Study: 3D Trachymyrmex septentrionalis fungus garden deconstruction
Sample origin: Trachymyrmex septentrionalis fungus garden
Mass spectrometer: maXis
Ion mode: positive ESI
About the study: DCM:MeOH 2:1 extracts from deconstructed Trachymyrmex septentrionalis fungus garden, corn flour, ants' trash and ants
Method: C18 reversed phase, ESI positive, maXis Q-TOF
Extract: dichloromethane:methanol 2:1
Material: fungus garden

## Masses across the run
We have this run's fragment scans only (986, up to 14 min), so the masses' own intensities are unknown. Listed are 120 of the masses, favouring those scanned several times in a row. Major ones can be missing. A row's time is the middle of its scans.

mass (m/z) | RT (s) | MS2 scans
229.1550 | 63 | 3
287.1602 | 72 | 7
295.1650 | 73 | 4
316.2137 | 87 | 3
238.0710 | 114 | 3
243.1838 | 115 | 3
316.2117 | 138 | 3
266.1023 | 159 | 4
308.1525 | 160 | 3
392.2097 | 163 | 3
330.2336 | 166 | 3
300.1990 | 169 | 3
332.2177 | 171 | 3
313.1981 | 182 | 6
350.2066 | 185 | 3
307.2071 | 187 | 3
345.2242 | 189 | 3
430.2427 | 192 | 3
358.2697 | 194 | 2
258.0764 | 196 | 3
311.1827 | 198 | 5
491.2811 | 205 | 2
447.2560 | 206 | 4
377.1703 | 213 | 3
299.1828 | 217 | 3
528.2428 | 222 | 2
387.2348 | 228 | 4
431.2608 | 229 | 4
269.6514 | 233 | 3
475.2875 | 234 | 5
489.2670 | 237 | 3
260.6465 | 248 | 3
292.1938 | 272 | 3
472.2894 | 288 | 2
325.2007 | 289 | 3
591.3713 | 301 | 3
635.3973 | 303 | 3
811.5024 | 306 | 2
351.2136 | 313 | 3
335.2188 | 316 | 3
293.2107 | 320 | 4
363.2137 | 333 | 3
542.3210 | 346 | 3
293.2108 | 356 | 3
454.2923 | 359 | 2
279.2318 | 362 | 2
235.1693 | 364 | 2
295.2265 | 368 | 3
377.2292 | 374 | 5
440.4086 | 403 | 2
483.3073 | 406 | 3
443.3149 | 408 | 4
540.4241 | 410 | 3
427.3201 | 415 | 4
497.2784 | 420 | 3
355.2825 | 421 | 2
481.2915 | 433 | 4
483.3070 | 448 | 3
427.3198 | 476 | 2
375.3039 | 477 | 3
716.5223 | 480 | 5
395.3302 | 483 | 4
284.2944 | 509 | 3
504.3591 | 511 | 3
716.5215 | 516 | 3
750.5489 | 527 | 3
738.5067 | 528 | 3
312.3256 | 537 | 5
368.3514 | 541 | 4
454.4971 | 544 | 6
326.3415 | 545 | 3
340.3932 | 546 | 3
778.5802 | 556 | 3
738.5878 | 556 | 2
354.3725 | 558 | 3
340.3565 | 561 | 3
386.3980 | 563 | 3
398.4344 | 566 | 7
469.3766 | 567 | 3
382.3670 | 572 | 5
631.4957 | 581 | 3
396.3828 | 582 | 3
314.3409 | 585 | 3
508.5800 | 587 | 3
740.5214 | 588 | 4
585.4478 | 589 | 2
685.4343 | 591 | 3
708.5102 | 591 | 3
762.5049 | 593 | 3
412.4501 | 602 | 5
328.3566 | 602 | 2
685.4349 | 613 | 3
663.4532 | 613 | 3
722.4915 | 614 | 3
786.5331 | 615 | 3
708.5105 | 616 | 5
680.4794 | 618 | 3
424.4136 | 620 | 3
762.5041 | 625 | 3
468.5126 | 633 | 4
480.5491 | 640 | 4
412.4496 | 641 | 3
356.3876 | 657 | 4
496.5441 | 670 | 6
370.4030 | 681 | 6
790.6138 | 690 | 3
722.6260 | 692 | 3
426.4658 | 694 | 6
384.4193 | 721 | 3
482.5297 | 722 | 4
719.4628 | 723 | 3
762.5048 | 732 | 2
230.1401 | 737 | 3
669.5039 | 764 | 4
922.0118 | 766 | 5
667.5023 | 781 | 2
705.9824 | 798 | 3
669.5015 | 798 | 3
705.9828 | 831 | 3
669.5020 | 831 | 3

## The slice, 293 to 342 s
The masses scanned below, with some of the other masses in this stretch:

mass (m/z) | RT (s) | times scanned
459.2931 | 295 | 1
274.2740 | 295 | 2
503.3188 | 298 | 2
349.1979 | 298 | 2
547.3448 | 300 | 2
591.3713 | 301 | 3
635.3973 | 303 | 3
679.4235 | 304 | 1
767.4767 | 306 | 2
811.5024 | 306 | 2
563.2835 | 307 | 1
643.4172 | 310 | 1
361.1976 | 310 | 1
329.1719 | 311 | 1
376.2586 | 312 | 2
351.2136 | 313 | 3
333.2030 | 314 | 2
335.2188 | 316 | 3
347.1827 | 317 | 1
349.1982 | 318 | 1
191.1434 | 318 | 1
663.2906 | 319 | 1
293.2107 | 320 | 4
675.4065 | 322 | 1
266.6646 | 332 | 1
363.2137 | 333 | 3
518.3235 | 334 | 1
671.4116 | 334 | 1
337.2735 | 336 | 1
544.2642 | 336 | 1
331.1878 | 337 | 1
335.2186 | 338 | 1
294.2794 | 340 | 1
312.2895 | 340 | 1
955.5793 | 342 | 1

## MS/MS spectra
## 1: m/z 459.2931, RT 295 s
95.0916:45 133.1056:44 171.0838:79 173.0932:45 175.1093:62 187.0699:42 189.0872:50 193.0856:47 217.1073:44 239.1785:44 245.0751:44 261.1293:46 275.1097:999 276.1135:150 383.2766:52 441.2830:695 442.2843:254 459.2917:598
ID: Likely formula C22H44O8 ([M+Na]+, ion C22H44NaO8+).
Annotated peaks: 459.2917 C22H44NaO8+ precursor; 441.2830 C22H42NaO7+; 383.2766 C20H40NaO5+; 275.1097 C10H20NaO7+; 217.1073 C10H17O5+; 193.0856 C11H13O3+

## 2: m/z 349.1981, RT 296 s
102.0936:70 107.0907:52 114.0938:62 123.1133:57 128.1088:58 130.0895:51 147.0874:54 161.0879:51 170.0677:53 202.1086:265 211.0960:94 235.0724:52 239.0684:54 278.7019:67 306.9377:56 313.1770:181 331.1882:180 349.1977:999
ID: Neutral losses: H2O to 331.1882, 2 H2O to 313.1770. Formula candidates: C15H29N2O7+, score 0.13.

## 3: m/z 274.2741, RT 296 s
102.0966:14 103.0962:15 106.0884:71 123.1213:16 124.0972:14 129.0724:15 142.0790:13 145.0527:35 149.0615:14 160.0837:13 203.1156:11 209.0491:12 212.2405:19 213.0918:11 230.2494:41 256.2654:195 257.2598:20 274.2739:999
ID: Likely formula C16H35NO2 ([M+H]+, ion C16H36NO2+).
Annotated peaks: 274.2739 C16H36NO2+ precursor; 256.2654 C16H34NO+; 230.2494 C14H32NO+
Candidates, with the chance of each: Palmitic acid, CCCCCCCCCCCCCCCC(=O)O as [M+NH4]+ (10%); Lauryldiethanolamine, CCCCCCCCCCCCN(CCO)CCO as [M+H]+ (7%); none of these (83%)

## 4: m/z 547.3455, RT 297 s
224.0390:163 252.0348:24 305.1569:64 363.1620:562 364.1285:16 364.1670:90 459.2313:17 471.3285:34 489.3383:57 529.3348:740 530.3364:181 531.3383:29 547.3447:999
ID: Neutral losses: H2O to 529.3348.

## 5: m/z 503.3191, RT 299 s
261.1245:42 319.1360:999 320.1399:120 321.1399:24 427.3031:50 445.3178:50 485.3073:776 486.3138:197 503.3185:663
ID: Likely formula C24H48O9 ([M+Na]+, ion C24H48NaO9+).
Annotated peaks: 503.3185 C24H48NaO9+ precursor; 485.3073 C24H46NaO8+; 427.3031 C22H44NaO6+; 319.1360 C12H24NaO8+

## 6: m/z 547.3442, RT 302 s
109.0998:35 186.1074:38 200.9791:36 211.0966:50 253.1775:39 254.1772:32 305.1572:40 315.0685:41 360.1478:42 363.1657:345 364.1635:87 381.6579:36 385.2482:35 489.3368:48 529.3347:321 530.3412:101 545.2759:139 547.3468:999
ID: Neutral losses: H2O to 529.3347.

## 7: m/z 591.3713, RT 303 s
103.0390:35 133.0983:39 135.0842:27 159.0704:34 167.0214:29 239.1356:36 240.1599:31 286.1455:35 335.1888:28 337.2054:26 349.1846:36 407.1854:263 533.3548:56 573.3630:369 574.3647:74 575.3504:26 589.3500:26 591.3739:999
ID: Neutral losses: H2O to 573.3630. By mass alone: 103.0390 C4H7O3+.

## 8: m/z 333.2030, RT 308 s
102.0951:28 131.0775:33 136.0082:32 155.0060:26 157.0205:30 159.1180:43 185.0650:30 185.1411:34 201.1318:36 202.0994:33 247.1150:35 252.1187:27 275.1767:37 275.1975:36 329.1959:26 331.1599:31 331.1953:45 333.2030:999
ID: Ion formula C18H30NaO4+; adduct and structure open. This ion alone may not settle the call.

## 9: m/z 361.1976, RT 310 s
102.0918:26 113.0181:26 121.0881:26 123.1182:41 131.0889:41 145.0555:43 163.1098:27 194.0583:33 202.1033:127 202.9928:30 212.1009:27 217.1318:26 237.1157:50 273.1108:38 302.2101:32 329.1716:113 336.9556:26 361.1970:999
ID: Neutral losses: CH4O to 329.1716. By mass alone: 123.1182 C9H15+.

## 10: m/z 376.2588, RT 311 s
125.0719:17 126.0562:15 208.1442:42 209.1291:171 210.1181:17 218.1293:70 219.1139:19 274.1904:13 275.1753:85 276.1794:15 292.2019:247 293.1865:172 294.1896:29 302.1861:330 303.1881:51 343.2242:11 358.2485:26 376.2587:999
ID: Likely CC(C)(C)C(=O)Nc1cc(NC(=O)C(C)(C)C)cc(NC(=O)C(C)(C)C)c1 (C21H33N3O3, [M+H]+).
Annotated peaks: 376.2587 C21H34N3O3+ precursor; 358.2485 C21H32N3O2+; 302.1861 C17H24N3O2+; 293.1865 C16H25N2O3+; 292.2019 C16H26N3O2+ (*Nc1cc(NC(=O)C(C)(C)C)cc(NC(=O)C(C)(C)C)c1); 275.1753 C16H23N2O2+ (*c1cc(NC(=O)C(C)(C)C)cc(NC(=O)C(C)(C)C)c1); 219.1139 C12H15N2O2+; 218.1293 C12H16N3O+; 209.1291 C11H17N2O2+; 208.1442 C11H18N3O+; 126.0562 C6H8NO2+; 125.0719 C6H9N2O+
Candidates for C21H33N3O3 [M+H]+, with the chance of each: CC(C)(C)C(=O)Nc1cc(NC(=O)C(C)(C)C)cc(NC(=O)C(C)(C)C)c1 (71%); none of these (29%)

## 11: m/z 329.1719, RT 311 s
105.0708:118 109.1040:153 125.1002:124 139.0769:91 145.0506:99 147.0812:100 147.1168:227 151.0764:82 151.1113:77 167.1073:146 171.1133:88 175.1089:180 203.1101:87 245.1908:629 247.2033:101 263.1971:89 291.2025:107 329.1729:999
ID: Best ion formula, uncertain: C18H26NaO4+.
Annotated peaks: 329.1729 C18H26NaO4+ precursor; 245.1908 C17H25O+; 175.1089 C10H16NaO+; 167.1073 C10H15O2+; 151.1113 C10H15O+; 151.0764 C9H11O2+; 147.1168 C11H15+; 147.0812 C10H11O+; 145.0506 C6H9O4+; 139.0769 C8H11O2+; 105.0708 C8H9+

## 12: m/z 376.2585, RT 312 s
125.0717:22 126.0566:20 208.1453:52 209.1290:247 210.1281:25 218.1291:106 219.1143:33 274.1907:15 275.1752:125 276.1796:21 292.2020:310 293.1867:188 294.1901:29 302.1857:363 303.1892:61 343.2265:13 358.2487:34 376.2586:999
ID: Likely CC(C)(C)C(=O)Nc1cc(NC(=O)C(C)(C)C)cc(NC(=O)C(C)(C)C)c1 (C21H33N3O3, [M+H]+). Likely class: Benzene and substituted derivatives.
Annotated peaks: 376.2586 C21H34N3O3+ precursor; 358.2487 C21H32N3O2+; 302.1857 C17H24N3O2+; 293.1867 C16H25N2O3+; 292.2020 C16H26N3O2+ (*Nc1cc(NC(=O)C(C)(C)C)cc(NC(=O)C(C)(C)C)c1); 275.1752 C16H23N2O2+ (*c1cc(NC(=O)C(C)(C)C)cc(NC(=O)C(C)(C)C)c1); 274.1907 C16H24N3O+; 219.1143 C12H15N2O2+; 218.1291 C12H16N3O+; 209.1290 C11H17N2O2+; 208.1453 C11H18N3O+; 125.0717 C6H9N2O+
Candidates for C21H33N3O3 [M+H]+, with the chance of each: CC(C)(C)C(=O)Nc1cc(NC(=O)C(C)(C)C)cc(NC(=O)C(C)(C)C)c1 (71%); none of these (29%)

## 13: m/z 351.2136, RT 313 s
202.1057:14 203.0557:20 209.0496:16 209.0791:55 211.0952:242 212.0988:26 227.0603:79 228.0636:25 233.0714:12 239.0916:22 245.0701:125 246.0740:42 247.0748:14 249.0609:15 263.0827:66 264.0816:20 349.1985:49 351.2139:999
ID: Tentatively the lipid FA 18:2;O3 (C18H32O5, [M+Na]+).

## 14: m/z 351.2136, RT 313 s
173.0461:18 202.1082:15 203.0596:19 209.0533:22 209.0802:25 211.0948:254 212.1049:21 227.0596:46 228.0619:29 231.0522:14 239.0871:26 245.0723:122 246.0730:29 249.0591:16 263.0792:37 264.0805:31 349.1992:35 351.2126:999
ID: Tentatively the lipid FA 18:2;O3 (C18H32O5, [M+Na]+).

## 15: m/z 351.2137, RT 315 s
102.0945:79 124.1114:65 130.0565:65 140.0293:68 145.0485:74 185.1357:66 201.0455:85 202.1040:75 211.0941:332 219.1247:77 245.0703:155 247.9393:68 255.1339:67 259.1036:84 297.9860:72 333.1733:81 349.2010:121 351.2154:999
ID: Ion formula C18H32NaO5+; adduct and structure open. A better scan would help confirm this.

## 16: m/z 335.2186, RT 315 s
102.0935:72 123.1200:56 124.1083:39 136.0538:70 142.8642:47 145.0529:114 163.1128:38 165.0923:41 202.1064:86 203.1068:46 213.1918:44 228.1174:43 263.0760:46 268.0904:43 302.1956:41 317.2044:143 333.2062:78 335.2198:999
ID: Best ion formula, uncertain: C18H32NaO4+. A better scan would help confirm this.

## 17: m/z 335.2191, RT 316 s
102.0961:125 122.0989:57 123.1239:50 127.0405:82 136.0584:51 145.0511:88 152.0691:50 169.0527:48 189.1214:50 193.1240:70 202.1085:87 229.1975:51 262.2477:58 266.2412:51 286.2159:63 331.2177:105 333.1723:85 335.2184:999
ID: Best ion formula, uncertain: C18H32NaO4+. A better scan would help confirm this.

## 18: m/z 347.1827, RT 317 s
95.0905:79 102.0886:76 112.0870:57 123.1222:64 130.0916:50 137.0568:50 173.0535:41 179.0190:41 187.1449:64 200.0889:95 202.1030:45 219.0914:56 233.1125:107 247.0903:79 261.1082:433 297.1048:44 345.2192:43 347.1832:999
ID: Best ion formula, uncertain: C18H28NaO5+.

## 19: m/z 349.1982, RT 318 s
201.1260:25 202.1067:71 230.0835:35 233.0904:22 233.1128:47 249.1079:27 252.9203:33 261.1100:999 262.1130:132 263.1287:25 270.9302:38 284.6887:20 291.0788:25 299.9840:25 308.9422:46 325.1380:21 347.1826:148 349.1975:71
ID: Best ion formula, uncertain: C18H30NaO5+. This ion alone may not settle the call.
Annotated peaks: 349.1975 C18H30NaO5+ precursor; 261.1100 C13H18NaO4+

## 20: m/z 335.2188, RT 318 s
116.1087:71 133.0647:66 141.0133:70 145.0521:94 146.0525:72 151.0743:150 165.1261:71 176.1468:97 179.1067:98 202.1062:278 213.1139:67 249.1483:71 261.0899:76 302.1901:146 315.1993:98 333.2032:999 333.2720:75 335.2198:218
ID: Best ion formula, uncertain: C18H32NaO4+.

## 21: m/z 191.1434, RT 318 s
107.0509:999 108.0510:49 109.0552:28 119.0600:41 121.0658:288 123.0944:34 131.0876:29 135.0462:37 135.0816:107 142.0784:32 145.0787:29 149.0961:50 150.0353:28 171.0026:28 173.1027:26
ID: Best ion formula, uncertain: C13H19O+. The call may need more than this one scan. Much of the strong signal is not assigned to this ion.

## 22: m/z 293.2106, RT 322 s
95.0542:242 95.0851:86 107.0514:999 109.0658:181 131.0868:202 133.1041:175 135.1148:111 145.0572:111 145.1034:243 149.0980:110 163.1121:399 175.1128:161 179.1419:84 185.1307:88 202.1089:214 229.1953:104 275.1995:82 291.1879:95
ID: Ion formula C18H29O3+; adduct and structure open. A better scan would help confirm this. Much of the strong signal is not assigned to this ion.

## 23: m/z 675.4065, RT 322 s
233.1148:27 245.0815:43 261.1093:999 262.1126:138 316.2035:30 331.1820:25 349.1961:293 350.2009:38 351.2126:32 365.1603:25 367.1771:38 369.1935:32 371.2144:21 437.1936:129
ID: Best ion formula, uncertain: C36H60NaO10+.
Annotated peaks: 261.1093 C13H18NaO4+; 245.0815 C14H13O4+

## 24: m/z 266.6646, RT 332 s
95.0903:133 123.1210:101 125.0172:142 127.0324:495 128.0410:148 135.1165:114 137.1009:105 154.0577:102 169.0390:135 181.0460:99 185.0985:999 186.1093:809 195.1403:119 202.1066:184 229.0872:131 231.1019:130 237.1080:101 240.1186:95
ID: Not annotated.

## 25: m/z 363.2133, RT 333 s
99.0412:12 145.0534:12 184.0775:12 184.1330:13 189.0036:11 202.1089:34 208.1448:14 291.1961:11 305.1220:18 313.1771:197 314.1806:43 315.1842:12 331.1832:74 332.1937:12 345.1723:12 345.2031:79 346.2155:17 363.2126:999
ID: Best ion formula, uncertain: C19H32NaO5+.
Annotated peaks: 363.2126 C19H32NaO5+ precursor; 345.2031 C19H30NaO4+; 99.0412 C3H8NaO2+

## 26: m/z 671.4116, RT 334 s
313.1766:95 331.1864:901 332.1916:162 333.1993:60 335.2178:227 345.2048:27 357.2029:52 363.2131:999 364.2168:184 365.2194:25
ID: Best ion formula, uncertain: C37H60NaO9+.

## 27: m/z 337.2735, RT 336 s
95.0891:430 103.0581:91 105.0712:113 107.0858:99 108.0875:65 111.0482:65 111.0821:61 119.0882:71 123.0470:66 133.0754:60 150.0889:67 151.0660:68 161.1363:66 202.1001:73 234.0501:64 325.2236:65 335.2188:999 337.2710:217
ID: Best ion formula, uncertain: C21H37O3+. Much of the strong signal is not assigned to this ion.

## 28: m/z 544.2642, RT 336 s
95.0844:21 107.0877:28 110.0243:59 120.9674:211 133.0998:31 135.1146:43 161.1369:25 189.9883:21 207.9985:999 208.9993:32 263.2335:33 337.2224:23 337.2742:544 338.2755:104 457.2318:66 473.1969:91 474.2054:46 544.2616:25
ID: Probably LPS 18:2, C24H44NO9P, as [M+Na]+.
Annotated peaks: 544.2616 C24H44NNaO9P+ precursor; 207.9985 C3H8NNaO6P+; 110.0243 C5H4NO2+

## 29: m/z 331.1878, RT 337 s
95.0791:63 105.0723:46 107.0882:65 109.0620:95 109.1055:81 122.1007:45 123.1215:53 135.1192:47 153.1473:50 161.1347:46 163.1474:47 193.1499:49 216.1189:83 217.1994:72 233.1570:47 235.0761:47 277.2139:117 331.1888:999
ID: Best ion formula, uncertain: C18H28NaO4+.

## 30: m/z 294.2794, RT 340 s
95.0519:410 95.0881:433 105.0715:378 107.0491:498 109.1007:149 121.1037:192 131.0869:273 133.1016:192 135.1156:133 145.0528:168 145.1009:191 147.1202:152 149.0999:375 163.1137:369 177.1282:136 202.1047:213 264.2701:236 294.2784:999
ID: Best ion formula, uncertain: C19H36NO+.

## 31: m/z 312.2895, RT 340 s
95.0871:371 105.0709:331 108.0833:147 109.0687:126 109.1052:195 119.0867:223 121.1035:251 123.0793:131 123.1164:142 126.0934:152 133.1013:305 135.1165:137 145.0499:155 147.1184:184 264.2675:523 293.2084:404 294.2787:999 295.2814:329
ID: Ion formula C19H38NO2+; adduct and structure open.

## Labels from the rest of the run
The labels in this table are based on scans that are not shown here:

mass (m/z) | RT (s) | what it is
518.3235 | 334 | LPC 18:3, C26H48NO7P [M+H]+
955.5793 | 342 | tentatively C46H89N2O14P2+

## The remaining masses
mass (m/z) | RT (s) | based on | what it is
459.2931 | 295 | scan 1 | probably C22H44O8 [M+Na]+, in a PEG-type series, so probably a contaminant
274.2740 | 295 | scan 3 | probably C16H35NO2 [M+H]+
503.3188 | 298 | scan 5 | probably C24H48O9 [M+Na]+, in a PEG-type series, so probably a contaminant
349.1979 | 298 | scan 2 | unassigned
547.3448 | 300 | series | probably a PEG-type polymer or detergent, one of a series 44.026 Da apart in neutral mass
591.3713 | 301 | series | probably a PEG-type polymer or detergent, one of a series 44.026 Da apart in neutral mass
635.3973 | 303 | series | probably a PEG-type polymer or detergent, one of a series 44.026 Da apart in neutral mass
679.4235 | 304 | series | probably a PEG-type polymer or detergent, one of a series 44.026 Da apart in neutral mass
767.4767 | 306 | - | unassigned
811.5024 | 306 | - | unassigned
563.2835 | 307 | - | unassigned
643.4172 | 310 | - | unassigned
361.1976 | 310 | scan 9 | unassigned
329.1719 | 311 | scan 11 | tentatively C18H26NaO4+
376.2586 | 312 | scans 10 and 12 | likely CC(C)(C)C(=O)Nc1cc(NC(=O)C(C)(C)C)cc(NC(=O)C(C)(C)C)c1, C21H33N3O3 [M+H]+, usually a lab contaminant
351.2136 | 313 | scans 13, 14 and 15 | tentatively FA 18:2;O3, C18H32O5 [M+Na]+
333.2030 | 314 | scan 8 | probably C18H30NaO4+
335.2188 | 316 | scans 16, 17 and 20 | tentatively C18H32NaO4+
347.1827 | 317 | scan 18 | tentatively C18H28NaO5+
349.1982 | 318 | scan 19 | tentatively C18H30NaO5+
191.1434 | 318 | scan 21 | tentatively C13H19O+ (the spectrum may be mixed)
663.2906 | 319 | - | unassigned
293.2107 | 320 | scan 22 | probably C18H29O3+ (the spectrum may be mixed)
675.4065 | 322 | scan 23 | tentatively C36H60NaO10+
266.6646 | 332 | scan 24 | unassigned
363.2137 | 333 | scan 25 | tentatively C19H32NaO5+
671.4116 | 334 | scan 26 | tentatively C37H60NaO9+
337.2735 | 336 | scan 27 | tentatively C21H37O3+ (the spectrum may be mixed)
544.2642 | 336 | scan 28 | likely LPS 18:2, C24H44NO9P [M+Na]+
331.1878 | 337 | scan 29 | tentatively C18H28NaO4+
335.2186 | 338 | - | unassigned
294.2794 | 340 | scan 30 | tentatively C19H36NO+
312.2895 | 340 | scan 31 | probably C19H38NO2+